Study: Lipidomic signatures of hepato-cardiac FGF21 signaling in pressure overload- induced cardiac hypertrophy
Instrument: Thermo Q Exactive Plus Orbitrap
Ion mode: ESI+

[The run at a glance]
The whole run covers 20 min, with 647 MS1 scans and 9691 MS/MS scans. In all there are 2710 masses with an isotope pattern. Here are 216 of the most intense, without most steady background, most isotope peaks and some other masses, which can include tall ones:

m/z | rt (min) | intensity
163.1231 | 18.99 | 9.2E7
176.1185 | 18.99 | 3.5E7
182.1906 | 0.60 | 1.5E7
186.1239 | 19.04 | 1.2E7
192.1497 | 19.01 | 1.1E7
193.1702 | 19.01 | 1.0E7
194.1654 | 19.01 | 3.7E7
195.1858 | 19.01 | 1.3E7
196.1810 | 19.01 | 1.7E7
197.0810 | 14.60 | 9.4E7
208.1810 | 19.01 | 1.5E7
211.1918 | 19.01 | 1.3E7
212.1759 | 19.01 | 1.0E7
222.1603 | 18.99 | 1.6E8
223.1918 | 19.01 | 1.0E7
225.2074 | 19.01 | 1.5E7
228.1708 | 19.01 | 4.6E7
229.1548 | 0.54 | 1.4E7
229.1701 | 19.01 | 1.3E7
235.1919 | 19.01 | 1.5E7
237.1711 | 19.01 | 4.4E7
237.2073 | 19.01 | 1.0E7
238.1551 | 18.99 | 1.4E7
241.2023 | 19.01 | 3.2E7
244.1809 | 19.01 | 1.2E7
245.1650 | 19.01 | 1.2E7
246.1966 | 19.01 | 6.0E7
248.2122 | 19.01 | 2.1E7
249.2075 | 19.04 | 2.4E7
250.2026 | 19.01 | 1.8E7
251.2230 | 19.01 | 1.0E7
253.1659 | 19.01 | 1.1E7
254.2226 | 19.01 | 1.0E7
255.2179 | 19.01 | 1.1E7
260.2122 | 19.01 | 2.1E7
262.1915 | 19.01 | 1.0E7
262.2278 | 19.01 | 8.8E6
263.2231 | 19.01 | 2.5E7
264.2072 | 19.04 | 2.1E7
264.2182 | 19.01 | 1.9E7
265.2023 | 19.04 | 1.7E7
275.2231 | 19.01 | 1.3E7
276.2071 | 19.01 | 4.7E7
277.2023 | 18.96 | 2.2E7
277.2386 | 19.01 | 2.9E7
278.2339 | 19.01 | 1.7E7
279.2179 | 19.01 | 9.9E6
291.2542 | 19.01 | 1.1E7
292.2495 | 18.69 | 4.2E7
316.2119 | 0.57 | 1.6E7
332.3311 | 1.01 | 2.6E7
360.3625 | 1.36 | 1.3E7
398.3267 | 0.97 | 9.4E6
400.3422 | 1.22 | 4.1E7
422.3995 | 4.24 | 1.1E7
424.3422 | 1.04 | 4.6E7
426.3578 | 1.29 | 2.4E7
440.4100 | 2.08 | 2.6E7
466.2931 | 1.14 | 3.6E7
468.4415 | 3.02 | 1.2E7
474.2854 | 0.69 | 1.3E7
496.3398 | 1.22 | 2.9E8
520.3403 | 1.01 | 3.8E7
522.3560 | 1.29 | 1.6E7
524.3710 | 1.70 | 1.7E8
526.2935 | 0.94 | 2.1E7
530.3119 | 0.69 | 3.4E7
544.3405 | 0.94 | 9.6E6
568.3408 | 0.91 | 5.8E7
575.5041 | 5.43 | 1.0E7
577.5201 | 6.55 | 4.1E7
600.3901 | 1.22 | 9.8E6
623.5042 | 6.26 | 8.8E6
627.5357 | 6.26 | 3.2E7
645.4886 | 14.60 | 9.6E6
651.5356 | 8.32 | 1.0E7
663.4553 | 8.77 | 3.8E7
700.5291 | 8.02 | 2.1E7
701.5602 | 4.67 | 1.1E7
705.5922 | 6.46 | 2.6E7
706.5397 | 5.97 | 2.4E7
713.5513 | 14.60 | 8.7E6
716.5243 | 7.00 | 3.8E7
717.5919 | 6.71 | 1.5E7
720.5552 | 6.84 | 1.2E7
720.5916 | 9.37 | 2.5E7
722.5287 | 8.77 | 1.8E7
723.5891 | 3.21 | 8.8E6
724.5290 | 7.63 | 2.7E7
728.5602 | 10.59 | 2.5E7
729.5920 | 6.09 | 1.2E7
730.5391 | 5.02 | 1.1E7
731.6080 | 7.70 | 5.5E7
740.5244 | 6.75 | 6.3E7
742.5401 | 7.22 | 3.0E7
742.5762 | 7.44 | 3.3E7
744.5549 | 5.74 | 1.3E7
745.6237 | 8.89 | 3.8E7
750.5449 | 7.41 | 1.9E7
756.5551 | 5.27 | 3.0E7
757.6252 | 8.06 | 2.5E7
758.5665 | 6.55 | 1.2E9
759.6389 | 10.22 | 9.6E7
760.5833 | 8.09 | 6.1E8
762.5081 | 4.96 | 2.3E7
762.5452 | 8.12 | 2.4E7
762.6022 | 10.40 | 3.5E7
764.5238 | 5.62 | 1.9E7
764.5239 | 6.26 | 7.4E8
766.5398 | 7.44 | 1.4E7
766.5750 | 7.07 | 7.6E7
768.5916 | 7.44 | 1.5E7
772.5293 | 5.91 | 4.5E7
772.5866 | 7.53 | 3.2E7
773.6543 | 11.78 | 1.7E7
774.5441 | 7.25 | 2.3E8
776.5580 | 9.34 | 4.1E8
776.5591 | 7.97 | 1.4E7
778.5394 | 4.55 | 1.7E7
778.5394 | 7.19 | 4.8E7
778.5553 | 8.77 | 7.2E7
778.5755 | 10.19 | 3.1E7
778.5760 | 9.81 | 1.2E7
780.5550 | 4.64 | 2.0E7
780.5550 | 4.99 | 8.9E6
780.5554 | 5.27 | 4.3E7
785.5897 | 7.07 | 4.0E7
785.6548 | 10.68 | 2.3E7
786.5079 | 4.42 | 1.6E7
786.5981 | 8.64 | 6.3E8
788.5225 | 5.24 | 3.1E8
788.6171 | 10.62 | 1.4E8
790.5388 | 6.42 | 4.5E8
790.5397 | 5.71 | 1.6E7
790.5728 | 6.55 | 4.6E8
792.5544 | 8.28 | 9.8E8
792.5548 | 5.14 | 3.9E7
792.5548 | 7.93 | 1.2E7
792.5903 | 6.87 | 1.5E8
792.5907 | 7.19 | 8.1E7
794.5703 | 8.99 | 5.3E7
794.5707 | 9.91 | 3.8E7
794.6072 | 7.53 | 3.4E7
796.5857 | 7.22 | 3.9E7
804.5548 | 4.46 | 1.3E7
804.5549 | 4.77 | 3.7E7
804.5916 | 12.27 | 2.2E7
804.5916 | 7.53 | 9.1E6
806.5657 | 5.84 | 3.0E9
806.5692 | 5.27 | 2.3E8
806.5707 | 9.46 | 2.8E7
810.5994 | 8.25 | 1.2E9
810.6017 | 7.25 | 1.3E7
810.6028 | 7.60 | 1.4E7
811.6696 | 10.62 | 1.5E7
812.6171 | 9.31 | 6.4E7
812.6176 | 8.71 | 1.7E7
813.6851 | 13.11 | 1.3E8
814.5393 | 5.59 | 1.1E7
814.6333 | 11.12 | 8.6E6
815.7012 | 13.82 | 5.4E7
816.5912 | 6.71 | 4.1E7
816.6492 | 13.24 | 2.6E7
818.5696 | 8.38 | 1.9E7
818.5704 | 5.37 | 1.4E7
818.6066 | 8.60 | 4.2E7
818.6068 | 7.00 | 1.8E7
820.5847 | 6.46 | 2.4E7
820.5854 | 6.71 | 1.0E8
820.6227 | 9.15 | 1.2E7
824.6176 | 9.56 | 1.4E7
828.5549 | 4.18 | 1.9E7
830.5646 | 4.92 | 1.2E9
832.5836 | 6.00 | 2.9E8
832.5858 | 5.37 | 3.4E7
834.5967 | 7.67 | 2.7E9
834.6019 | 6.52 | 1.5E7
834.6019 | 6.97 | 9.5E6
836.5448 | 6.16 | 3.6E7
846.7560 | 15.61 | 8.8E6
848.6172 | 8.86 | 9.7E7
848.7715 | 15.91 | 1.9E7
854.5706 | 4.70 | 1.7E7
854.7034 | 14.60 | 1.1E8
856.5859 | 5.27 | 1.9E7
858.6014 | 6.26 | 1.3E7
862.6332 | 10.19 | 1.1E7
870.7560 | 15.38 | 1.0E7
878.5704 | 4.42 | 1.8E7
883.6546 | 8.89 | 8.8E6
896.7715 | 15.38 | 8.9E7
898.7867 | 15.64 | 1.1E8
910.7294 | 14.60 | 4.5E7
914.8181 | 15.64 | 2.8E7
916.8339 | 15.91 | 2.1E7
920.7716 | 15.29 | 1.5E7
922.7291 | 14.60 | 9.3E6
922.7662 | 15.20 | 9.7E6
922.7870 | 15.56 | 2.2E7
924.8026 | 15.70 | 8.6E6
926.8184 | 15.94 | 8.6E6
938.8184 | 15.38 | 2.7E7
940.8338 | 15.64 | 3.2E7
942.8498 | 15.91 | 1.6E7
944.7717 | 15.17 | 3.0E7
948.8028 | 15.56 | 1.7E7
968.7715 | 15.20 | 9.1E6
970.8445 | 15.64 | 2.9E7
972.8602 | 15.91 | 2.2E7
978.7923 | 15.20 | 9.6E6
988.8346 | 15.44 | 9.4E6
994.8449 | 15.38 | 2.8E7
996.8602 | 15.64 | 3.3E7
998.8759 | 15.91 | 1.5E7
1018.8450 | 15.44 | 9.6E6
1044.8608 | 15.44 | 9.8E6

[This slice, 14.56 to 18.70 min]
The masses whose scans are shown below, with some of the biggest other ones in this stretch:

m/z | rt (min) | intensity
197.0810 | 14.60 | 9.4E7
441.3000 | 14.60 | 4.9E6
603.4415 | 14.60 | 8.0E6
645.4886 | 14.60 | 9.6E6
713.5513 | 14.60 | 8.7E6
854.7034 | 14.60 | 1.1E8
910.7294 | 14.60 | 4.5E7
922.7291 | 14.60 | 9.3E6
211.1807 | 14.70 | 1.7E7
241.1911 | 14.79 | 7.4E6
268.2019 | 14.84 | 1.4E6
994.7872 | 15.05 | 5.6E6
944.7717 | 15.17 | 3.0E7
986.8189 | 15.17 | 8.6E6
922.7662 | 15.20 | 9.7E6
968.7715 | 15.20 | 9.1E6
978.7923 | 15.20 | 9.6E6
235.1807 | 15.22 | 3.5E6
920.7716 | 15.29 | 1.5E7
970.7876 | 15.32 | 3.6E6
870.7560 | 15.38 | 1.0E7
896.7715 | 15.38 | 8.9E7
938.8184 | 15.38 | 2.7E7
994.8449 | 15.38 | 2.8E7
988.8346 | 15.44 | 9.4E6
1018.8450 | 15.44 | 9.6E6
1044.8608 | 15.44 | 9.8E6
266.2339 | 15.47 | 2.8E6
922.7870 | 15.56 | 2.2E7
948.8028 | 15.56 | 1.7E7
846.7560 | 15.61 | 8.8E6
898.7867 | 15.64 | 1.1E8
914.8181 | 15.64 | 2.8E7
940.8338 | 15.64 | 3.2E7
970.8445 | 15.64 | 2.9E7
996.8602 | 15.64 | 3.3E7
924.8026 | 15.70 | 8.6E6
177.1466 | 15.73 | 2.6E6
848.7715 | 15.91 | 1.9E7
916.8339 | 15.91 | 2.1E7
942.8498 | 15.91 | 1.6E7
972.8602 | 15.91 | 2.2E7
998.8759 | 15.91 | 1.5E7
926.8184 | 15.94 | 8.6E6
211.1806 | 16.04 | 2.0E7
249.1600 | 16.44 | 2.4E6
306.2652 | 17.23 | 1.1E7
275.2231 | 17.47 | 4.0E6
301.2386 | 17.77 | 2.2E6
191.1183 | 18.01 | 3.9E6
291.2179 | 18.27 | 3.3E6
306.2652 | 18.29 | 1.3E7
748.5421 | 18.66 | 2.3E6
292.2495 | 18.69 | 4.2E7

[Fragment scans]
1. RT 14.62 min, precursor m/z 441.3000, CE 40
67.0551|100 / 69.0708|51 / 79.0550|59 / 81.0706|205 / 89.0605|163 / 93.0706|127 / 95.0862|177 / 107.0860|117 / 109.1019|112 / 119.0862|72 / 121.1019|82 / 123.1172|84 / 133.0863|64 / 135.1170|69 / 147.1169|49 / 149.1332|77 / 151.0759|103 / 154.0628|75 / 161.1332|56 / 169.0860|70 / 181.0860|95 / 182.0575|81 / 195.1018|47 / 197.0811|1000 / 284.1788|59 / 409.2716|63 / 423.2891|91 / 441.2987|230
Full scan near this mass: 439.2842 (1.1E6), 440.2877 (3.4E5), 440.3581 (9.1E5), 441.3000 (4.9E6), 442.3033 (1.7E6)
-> Ion formula probably C28H41O4+. Confidence 0.89.
Peak assignments:
67.0551 C5H7+
69.0708 C5H9+
79.0550 C6H7+
81.0706 C6H9+
93.0706 C7H9+
95.0862 C7H11+
107.0860 C8H11+
109.1019 C8H13+
119.0862 C9H11+
121.1019 C9H13+
123.1172 C9H15+
135.1170 C10H15+
147.1169 C11H15+
149.1332 C11H17+
151.0759 C9H11O2+
161.1332 C12H17+
169.0860 C9H13O3+
181.0860 C10H13O3+
195.1018 C11H15O3+
197.0811 C10H13O4+
441.2987 precursor

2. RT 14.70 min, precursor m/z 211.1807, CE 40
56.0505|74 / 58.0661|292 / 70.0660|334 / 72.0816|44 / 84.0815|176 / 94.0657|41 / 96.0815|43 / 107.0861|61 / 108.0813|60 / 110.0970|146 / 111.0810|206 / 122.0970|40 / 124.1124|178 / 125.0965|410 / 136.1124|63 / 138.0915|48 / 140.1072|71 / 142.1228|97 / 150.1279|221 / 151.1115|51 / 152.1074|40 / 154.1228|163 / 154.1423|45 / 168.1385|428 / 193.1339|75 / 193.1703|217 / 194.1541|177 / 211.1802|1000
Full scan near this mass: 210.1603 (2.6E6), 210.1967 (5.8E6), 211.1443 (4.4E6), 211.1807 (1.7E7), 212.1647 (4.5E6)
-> Likely formula C12H22N2O ([M+H]+, ion C12H23N2O+). Confidence 0.75.
Peak assignments:
56.0505 C3H6N+
58.0661 C3H8N+
70.0660 C4H8N+
72.0816 C4H10N+
84.0815 C5H10N+
94.0657 C6H8N+
96.0815 C6H10N+
107.0861 C8H11+
108.0813 C7H10N+
110.0970 C7H12N+
111.0810 C7H11O+
124.1124 C8H14N+ (loss of C4H9NO)
125.0965 C8H13O+ (loss of C4H10N2)
136.1124 C9H14N+ (loss of C3H9NO)
138.0915 C8H12NO+ (loss of C4H11N)
140.1072 C8H14NO+ (loss of C4H9N)
142.1228 C8H16NO+ (loss of C4H7N)
150.1279 C10H16N+ (loss of C2H7NO)
152.1074 C9H14NO+ (loss of C3H9N)
154.1228 C9H16NO+ (loss of C3H7N)
168.1385 C10H18NO+ (loss of C2H5N)
193.1703 C12H21N2+ (loss of H2O)
194.1541 C12H20NO+ (loss of NH3)
211.1802 precursor

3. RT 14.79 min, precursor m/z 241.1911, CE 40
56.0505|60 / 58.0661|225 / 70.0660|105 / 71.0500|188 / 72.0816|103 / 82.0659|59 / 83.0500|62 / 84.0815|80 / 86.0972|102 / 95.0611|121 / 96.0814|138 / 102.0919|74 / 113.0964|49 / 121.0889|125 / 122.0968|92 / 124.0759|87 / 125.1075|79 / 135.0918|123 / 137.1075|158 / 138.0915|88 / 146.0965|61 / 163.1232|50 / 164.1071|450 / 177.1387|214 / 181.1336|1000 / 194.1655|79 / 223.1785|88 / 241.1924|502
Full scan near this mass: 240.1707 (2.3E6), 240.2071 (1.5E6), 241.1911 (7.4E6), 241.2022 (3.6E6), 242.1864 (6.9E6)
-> Ion formula probably C13H25N2O2+. Another ion of the same compound would help confirm this. Confidence 0.88.
Peak assignments:
56.0505 C3H6N+
58.0661 C3H8N+
70.0660 C4H8N+
71.0500 C4H7O+
72.0816 C4H10N+
82.0659 C5H8N+
83.0500 C5H7O+
84.0815 C5H10N+
86.0972 C5H12N+
95.0611 C5H7N2+
96.0814 C6H10N+
102.0919 C5H12NO+
113.0964 C7H13O+
121.0889 C8H11N+•
124.0759 C7H10NO+
125.1075 C7H13N2+
137.1075 C8H13N2+
138.0915 C8H12NO+
146.0965 C10H12N+
163.1232 C10H15N2+
164.1071 C10H14NO+
177.1387 C11H17N2+
181.1336 C10H17N2O+ (loss of C3H8O)
241.1924 precursor

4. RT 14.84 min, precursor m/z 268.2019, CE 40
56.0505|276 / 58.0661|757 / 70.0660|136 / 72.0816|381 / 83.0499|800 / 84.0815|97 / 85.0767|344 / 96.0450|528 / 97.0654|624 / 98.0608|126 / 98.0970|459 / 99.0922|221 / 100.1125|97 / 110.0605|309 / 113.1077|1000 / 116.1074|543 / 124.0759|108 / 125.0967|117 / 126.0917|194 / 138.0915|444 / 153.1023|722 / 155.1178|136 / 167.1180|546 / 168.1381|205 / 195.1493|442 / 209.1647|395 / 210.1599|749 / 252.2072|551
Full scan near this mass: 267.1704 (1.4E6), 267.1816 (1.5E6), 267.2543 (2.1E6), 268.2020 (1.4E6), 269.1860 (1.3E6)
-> Candidate ion formulas, none certain: C14H26N3O2+ 0.44. Small ions: 125.0967 C8H13O+, 113.1077 C6H13N2+, 110.0605 C6H8NO+, 100.1125 C6H14N+, 99.0922 C5H11N2+, 98.0970 C6H12N+, 98.0608 C5H8NO+, 97.0654 C6H9O+, 96.0450 C5H6NO+, 85.0767 C4H9N2+, 84.0815 C5H10N+, 83.0499 C5H7O+, 72.0816 C4H10N+, 70.0660 C4H8N+, 58.0661 C3H8N+, 56.0505 C3H6N+. The spectrum may be mixed.

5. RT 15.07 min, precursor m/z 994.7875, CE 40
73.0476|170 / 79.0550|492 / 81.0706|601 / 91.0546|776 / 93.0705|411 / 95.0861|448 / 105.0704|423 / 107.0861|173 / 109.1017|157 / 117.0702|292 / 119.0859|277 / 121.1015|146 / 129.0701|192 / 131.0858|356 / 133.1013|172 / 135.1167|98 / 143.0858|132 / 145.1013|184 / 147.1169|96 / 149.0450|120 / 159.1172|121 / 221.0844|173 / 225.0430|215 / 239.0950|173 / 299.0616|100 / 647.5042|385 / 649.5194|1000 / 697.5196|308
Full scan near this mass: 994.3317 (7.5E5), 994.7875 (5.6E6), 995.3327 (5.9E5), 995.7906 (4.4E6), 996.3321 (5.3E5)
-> The ion is C65H104NO6+. Confidence 0.98. Likely class: Glycerolipids.
Peak assignments:
79.0550 C6H7+
81.0706 C6H9+
91.0546 C7H7+
93.0705 C7H9+
95.0861 C7H11+
105.0704 C8H9+
107.0861 C8H11+
109.1017 C8H13+
117.0702 C9H9+
119.0859 C9H11+
121.1015 C9H13+
129.0701 C10H9+
131.0858 C10H11+
133.1013 C10H13+
135.1167 C10H15+
143.0858 C11H11+
145.1013 C11H13+
147.1169 C11H15+
149.0450 C5H9O5+
159.1172 C12H15+
221.0844 C15H11NO+•
225.0430 C13H7NO3+•
239.0950 C15H13NO2+•
647.5042 C43H67O4+
649.5194 C43H69O4+
697.5196 C47H69O4+

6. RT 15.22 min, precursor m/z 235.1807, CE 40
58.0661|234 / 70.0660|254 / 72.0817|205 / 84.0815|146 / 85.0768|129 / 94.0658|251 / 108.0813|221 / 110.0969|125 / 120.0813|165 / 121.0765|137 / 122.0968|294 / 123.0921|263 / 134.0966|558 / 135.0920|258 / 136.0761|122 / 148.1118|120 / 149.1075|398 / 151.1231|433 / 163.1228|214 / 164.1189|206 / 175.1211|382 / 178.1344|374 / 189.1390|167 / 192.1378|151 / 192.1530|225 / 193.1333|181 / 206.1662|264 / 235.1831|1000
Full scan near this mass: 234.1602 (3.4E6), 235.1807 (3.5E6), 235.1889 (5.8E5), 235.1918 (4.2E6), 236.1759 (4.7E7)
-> The ion is C14H23N2O+. Another ion of the same compound would help confirm this. Confidence 0.90.
Peak assignments:
58.0661 C3H8N+
70.0660 C4H8N+
72.0817 C4H10N+
84.0815 C5H10N+
85.0768 C4H9N2+
94.0658 C6H8N+
108.0813 C7H10N+
110.0969 C7H12N+
121.0765 C7H9N2+
123.0921 C7H11N2+
136.0761 C8H10NO+ (loss of C6H13N)
149.1075 C9H13N2+ (loss of C5H10O)
151.1231 C9H15N2+ (loss of C5H8O)
163.1228 C10H15N2+ (loss of C4H8O)
189.1390 C12H17N2+ (loss of C2H6O)
235.1831 precursor

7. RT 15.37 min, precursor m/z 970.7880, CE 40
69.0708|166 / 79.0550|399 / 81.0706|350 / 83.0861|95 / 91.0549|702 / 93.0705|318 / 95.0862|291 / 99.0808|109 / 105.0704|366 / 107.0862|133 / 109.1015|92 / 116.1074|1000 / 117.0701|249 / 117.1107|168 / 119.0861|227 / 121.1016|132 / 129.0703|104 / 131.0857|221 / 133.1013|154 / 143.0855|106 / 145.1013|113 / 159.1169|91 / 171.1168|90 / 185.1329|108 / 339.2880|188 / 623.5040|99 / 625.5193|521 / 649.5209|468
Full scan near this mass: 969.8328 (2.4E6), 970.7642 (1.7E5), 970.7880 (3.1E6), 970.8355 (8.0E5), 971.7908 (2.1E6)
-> The ion is C63H104NO6+. Confidence 1.00.
Peak assignments:
69.0708 C5H9+
79.0550 C6H7+
81.0706 C6H9+
83.0861 C6H11+
91.0549 C7H7+
93.0705 C7H9+
95.0862 C7H11+
99.0808 C6H11O+
105.0704 C8H9+
107.0862 C8H11+
109.1015 C8H13+
117.0701 C9H9+
119.0861 C9H11+
121.1016 C9H13+
129.0703 C10H9+
131.0857 C10H11+
133.1013 C10H13+
143.0855 C11H11+
145.1013 C11H13+
159.1169 C12H15+
171.1168 C13H15+
185.1329 C14H17+
623.5040 C41H67O4+
625.5193 C41H69O4+
649.5209 C43H69O4+

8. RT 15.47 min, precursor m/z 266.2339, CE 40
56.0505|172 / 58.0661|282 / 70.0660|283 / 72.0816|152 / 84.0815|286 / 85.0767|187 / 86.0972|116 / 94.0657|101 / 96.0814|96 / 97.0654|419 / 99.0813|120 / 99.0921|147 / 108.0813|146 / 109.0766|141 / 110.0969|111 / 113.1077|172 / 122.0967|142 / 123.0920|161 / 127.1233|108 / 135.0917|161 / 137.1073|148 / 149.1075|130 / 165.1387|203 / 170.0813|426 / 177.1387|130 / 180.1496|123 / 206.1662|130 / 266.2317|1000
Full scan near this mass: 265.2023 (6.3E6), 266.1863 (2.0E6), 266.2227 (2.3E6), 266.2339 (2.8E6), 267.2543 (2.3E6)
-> Small ions: 165.1387 C10H17N2+, 149.1075 C9H13N2+, 137.1073 C8H13N2+, 127.1233 C7H15N2+, 123.0920 C7H11N2+, 113.1077 C6H13N2+, 109.0766 C6H9N2+, 99.0921 C5H11N2+, 85.0767 C4H9N2+, 58.0661 C3H8N+, 56.0505 C3H6N+. The spectrum may be mixed.

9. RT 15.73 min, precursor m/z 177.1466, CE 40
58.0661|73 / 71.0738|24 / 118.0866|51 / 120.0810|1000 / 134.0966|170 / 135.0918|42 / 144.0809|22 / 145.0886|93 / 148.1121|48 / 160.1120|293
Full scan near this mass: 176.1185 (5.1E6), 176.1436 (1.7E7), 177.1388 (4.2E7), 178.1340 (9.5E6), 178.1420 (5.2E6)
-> Small ions: 118.0866 C5H12NO2+. The spectrum may be mixed.

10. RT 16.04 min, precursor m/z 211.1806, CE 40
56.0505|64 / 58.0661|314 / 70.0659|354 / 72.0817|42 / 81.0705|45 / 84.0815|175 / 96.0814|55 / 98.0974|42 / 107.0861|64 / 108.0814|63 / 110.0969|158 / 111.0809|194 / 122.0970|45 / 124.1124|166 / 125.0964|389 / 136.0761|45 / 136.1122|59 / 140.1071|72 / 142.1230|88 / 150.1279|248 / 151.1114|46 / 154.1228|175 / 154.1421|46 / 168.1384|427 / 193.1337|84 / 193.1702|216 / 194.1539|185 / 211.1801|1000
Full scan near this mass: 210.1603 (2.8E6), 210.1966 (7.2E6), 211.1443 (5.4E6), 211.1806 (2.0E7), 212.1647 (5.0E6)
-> Likely formula C12H22N2O ([M+H]+, ion C12H23N2O+). Confidence 0.75.
Peak assignments:
56.0505 C3H6N+
58.0661 C3H8N+
70.0659 C4H8N+
72.0817 C4H10N+
81.0705 C6H9+
84.0815 C5H10N+
96.0814 C6H10N+
98.0974 C6H12N+
107.0861 C8H11+
108.0814 C7H10N+
110.0969 C7H12N+
111.0809 C7H11O+
124.1124 C8H14N+ (loss of C4H9NO)
125.0964 C8H13O+ (loss of C4H10N2)
136.1122 C9H14N+ (loss of C3H9NO)
140.1071 C8H14NO+ (loss of C4H9N)
142.1230 C8H16NO+ (loss of C4H7N)
150.1279 C10H16N+ (loss of C2H7NO)
154.1228 C9H16NO+ (loss of C3H7N)
168.1384 C10H18NO+ (loss of C2H5N)
193.1702 C12H21N2+ (loss of H2O)
194.1539 C12H20NO+ (loss of NH3)
211.1801 precursor

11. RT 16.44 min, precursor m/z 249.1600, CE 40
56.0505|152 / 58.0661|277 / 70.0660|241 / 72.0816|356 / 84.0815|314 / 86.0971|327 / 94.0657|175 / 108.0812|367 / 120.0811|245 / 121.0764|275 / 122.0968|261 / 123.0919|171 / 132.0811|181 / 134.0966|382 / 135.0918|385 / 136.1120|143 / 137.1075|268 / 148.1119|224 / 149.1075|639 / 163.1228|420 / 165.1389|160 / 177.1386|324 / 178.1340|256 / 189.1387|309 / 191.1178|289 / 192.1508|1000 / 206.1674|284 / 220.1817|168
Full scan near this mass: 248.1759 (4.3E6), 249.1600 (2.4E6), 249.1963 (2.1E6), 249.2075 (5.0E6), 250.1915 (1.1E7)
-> Neutral losses: C2H4O2 to 189.1387. Small ions: 165.1389 C10H17N2+, 149.1075 C9H13N2+, 137.1075 C8H13N2+, 136.1120 C9H14N+, 132.0811 C9H10N+, 123.0919 C7H11N2+, 121.0764 C7H9N2+, 108.0812 C7H10N+, 94.0657 C6H8N+, 86.0971 C5H12N+, 84.0815 C5H10N+, 72.0816 C4H10N+, 70.0660 C4H8N+, 58.0661 C3H8N+, 56.0505 C3H6N+. The spectrum may be mixed.

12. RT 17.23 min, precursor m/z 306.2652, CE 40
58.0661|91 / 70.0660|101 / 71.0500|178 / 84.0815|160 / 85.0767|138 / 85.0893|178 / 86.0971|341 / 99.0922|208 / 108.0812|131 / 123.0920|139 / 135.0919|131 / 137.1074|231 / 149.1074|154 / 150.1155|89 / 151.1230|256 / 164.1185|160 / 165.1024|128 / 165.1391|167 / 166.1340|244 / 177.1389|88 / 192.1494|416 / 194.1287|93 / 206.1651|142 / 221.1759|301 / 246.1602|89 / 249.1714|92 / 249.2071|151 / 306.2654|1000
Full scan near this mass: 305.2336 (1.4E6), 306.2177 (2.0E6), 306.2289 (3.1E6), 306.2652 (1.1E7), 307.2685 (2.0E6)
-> Small ions: 166.1340 C9H16N3+, 165.1391 C10H17N2+, 164.1185 C9H14N3+, 151.1230 C9H15N2+, 149.1074 C9H13N2+, 137.1074 C8H13N2+, 123.0920 C7H11N2+, 99.0922 C5H11N2+, 86.0971 C5H12N+, 85.0767 C4H9N2+, 84.0815 C5H10N+, 71.0500 C4H7O+, 70.0660 C4H8N+, 58.0661 C3H8N+.

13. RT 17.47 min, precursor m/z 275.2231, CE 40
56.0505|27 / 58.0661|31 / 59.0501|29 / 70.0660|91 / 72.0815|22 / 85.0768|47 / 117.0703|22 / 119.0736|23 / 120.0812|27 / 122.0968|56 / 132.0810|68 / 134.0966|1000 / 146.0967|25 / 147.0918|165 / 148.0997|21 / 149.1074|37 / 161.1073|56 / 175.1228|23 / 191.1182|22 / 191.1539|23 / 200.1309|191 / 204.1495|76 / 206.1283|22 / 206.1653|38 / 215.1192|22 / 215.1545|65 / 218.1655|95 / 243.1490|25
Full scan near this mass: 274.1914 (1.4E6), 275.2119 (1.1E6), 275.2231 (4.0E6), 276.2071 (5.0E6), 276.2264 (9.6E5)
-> Level 4: C16H26N4 | [M+H]+.
Peak assignments:
70.0660 C4H8N+
85.0768 C4H9N2+
132.0810 C9H10N+
147.0918 C9H11N2+
161.1073 C10H13N2+
200.1309 C13H16N2+•
215.1545 C14H19N2+ (loss of C2H8N2)
218.1655 C13H20N3+ (loss of C3H7N)

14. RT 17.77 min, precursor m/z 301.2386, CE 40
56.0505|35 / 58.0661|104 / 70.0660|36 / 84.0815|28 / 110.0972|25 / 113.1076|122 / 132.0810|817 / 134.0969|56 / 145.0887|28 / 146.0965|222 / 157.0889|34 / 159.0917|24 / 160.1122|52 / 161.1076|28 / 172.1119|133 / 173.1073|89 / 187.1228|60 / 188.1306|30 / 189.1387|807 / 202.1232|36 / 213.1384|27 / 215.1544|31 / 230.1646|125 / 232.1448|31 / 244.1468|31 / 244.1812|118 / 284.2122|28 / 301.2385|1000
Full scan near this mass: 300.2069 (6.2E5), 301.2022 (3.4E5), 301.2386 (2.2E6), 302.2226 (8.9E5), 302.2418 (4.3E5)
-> Formula only (level 4): C18H28N4, [M+H]+.
Peak assignments:
56.0505 C3H6N+
58.0661 C3H8N+
70.0660 C4H8N+
113.1076 C6H13N2+
132.0810 C9H10N+
146.0965 C10H12N+
160.1122 C11H14N+
173.1073 C11H13N2+
189.1387 C12H17N2+
244.1812 C15H22N3+ (loss of C3H7N)
301.2385 precursor

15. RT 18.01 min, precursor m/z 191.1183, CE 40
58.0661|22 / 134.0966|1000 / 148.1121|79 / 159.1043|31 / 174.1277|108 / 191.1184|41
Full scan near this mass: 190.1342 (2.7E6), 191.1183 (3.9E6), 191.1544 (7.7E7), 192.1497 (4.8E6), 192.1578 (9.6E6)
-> Small ions: 148.1121 C10H14N+. The spectrum may be mixed.

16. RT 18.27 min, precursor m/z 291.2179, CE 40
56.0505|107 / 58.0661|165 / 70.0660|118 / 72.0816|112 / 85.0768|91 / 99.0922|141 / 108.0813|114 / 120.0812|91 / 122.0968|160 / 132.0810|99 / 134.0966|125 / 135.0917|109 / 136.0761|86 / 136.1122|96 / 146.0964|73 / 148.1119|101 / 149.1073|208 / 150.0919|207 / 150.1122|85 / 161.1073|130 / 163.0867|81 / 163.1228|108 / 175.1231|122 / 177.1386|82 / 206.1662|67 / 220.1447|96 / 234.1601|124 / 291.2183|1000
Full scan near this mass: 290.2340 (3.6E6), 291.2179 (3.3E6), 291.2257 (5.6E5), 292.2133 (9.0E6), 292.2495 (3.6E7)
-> Small ions: 146.0964 C10H12N+, 136.1122 C9H14N+, 132.0810 C9H10N+, 108.0813 C7H10N+, 99.0922 C5H11N2+, 85.0768 C4H9N2+, 72.0816 C4H10N+, 70.0660 C4H8N+, 58.0661 C3H8N+, 56.0505 C3H6N+. The spectrum may be mixed.

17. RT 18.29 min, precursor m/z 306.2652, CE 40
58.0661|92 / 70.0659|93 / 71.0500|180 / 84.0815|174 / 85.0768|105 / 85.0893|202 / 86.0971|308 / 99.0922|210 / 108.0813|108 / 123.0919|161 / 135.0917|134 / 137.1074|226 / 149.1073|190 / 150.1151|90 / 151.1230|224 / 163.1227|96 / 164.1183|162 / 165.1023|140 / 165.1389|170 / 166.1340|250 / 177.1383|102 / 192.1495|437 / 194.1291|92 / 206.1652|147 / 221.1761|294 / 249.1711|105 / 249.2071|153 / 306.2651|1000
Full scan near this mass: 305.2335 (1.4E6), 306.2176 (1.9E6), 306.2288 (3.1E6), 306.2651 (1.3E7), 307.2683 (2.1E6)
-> Small ions: 166.1340 C9H16N3+, 165.1389 C10H17N2+, 164.1183 C9H14N3+, 151.1230 C9H15N2+, 149.1073 C9H13N2+, 137.1074 C8H13N2+, 123.0919 C7H11N2+, 99.0922 C5H11N2+, 86.0971 C5H12N+, 85.0768 C4H9N2+, 84.0815 C5H10N+, 71.0500 C4H7O+, 70.0659 C4H8N+, 58.0661 C3H8N+.

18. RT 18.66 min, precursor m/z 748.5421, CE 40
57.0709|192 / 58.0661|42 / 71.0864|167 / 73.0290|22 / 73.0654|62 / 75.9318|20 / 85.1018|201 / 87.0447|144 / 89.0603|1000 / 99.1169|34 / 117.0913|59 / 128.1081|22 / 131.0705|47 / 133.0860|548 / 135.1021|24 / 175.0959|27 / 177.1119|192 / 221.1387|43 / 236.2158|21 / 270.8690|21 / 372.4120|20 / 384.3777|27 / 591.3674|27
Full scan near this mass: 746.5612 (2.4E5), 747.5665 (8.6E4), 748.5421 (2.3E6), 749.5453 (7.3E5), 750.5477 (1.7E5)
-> [M+NH4]+ of C36H74O14; a weak lead is CCCCCCCCCCOCCOCCOCCOCCOCCOCCOCCOCCOCCOCCOCCOCCOCCO or something close to it. Confidence 0.52.
Structure candidates for C36H74O14 [M+NH4]+, most likely first:
0.48 CCCCCCCCCCOCCOCCOCCOCCOCCOCCOCCOCCOCCOCCOCCOCCOCCO
0.52 none of these
Peak assignments:
57.0709 C4H9+
71.0864 C5H11+
73.0654 C4H9O+
85.1018 C6H13+
87.0447 C4H7O2+
89.0603 C4H9O2+
117.0913 C6H13O2+
131.0705 C6H11O3+
133.0860 C6H13O3+
221.1387 C10H21O5+

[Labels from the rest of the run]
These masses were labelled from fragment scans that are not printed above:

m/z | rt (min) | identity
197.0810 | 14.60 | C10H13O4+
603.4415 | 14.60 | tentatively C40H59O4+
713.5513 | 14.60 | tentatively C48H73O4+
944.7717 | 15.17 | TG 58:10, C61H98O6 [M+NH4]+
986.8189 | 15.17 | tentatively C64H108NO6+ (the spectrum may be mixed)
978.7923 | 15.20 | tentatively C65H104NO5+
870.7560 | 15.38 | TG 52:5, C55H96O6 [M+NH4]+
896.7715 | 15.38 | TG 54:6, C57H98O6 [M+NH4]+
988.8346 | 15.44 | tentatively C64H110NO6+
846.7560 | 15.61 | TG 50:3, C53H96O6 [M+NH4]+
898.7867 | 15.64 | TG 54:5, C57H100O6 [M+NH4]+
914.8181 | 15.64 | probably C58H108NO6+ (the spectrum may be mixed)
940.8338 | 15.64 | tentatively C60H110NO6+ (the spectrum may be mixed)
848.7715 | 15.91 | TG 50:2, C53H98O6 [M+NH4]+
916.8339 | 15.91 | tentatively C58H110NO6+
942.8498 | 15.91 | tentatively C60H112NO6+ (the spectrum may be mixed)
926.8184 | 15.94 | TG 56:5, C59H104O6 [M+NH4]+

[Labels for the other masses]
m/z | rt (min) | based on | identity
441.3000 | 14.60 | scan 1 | tentatively C28H41O4+
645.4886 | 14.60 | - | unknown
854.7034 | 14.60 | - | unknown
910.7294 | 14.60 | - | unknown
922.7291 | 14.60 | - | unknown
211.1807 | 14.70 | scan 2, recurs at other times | probably C12H22N2O [M+H]+ (perhaps background, or a peak's tail)
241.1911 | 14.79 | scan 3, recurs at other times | tentatively C13H25N2O2+ (perhaps background, or a peak's tail)
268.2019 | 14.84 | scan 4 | unknown
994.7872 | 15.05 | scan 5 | C65H104NO6+
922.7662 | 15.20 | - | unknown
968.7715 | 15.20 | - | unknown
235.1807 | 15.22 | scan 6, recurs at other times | probably C14H23N2O+ (perhaps background, or a peak's tail)
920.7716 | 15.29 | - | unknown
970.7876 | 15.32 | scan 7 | C63H104NO6+
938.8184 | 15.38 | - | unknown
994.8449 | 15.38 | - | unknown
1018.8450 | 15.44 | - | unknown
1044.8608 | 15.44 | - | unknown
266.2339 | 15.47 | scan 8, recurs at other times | unknown (perhaps background, or a peak's tail)
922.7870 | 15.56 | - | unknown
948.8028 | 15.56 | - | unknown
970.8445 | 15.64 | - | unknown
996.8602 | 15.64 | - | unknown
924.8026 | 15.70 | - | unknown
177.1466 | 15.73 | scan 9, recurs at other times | unknown (perhaps background, or a peak's tail)
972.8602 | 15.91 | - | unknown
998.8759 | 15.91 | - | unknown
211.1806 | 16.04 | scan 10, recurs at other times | probably C12H22N2O [M+H]+ (perhaps background, or a peak's tail)
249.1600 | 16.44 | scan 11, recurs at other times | unknown (perhaps background, or a peak's tail)
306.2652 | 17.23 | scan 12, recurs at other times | unknown (perhaps background, or a peak's tail)
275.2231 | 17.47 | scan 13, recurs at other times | probably C16H26N4 [M+H]+ (perhaps background, or a peak's tail)
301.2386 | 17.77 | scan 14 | probably C18H28N4 [M+H]+
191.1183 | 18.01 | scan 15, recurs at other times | unknown (perhaps background, or a peak's tail)
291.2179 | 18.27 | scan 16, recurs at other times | unknown (perhaps background, or a peak's tail)
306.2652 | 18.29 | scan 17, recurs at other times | unknown (perhaps background, or a peak's tail)
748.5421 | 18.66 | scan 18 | tentatively CCCCCCCCCCOCCOCCOCCOCCOCCOCCOCCOCCOCCOCCOCCOCCOCCO or an isomer, C36H74O14 [M+NH4]+, usually a lab contaminant
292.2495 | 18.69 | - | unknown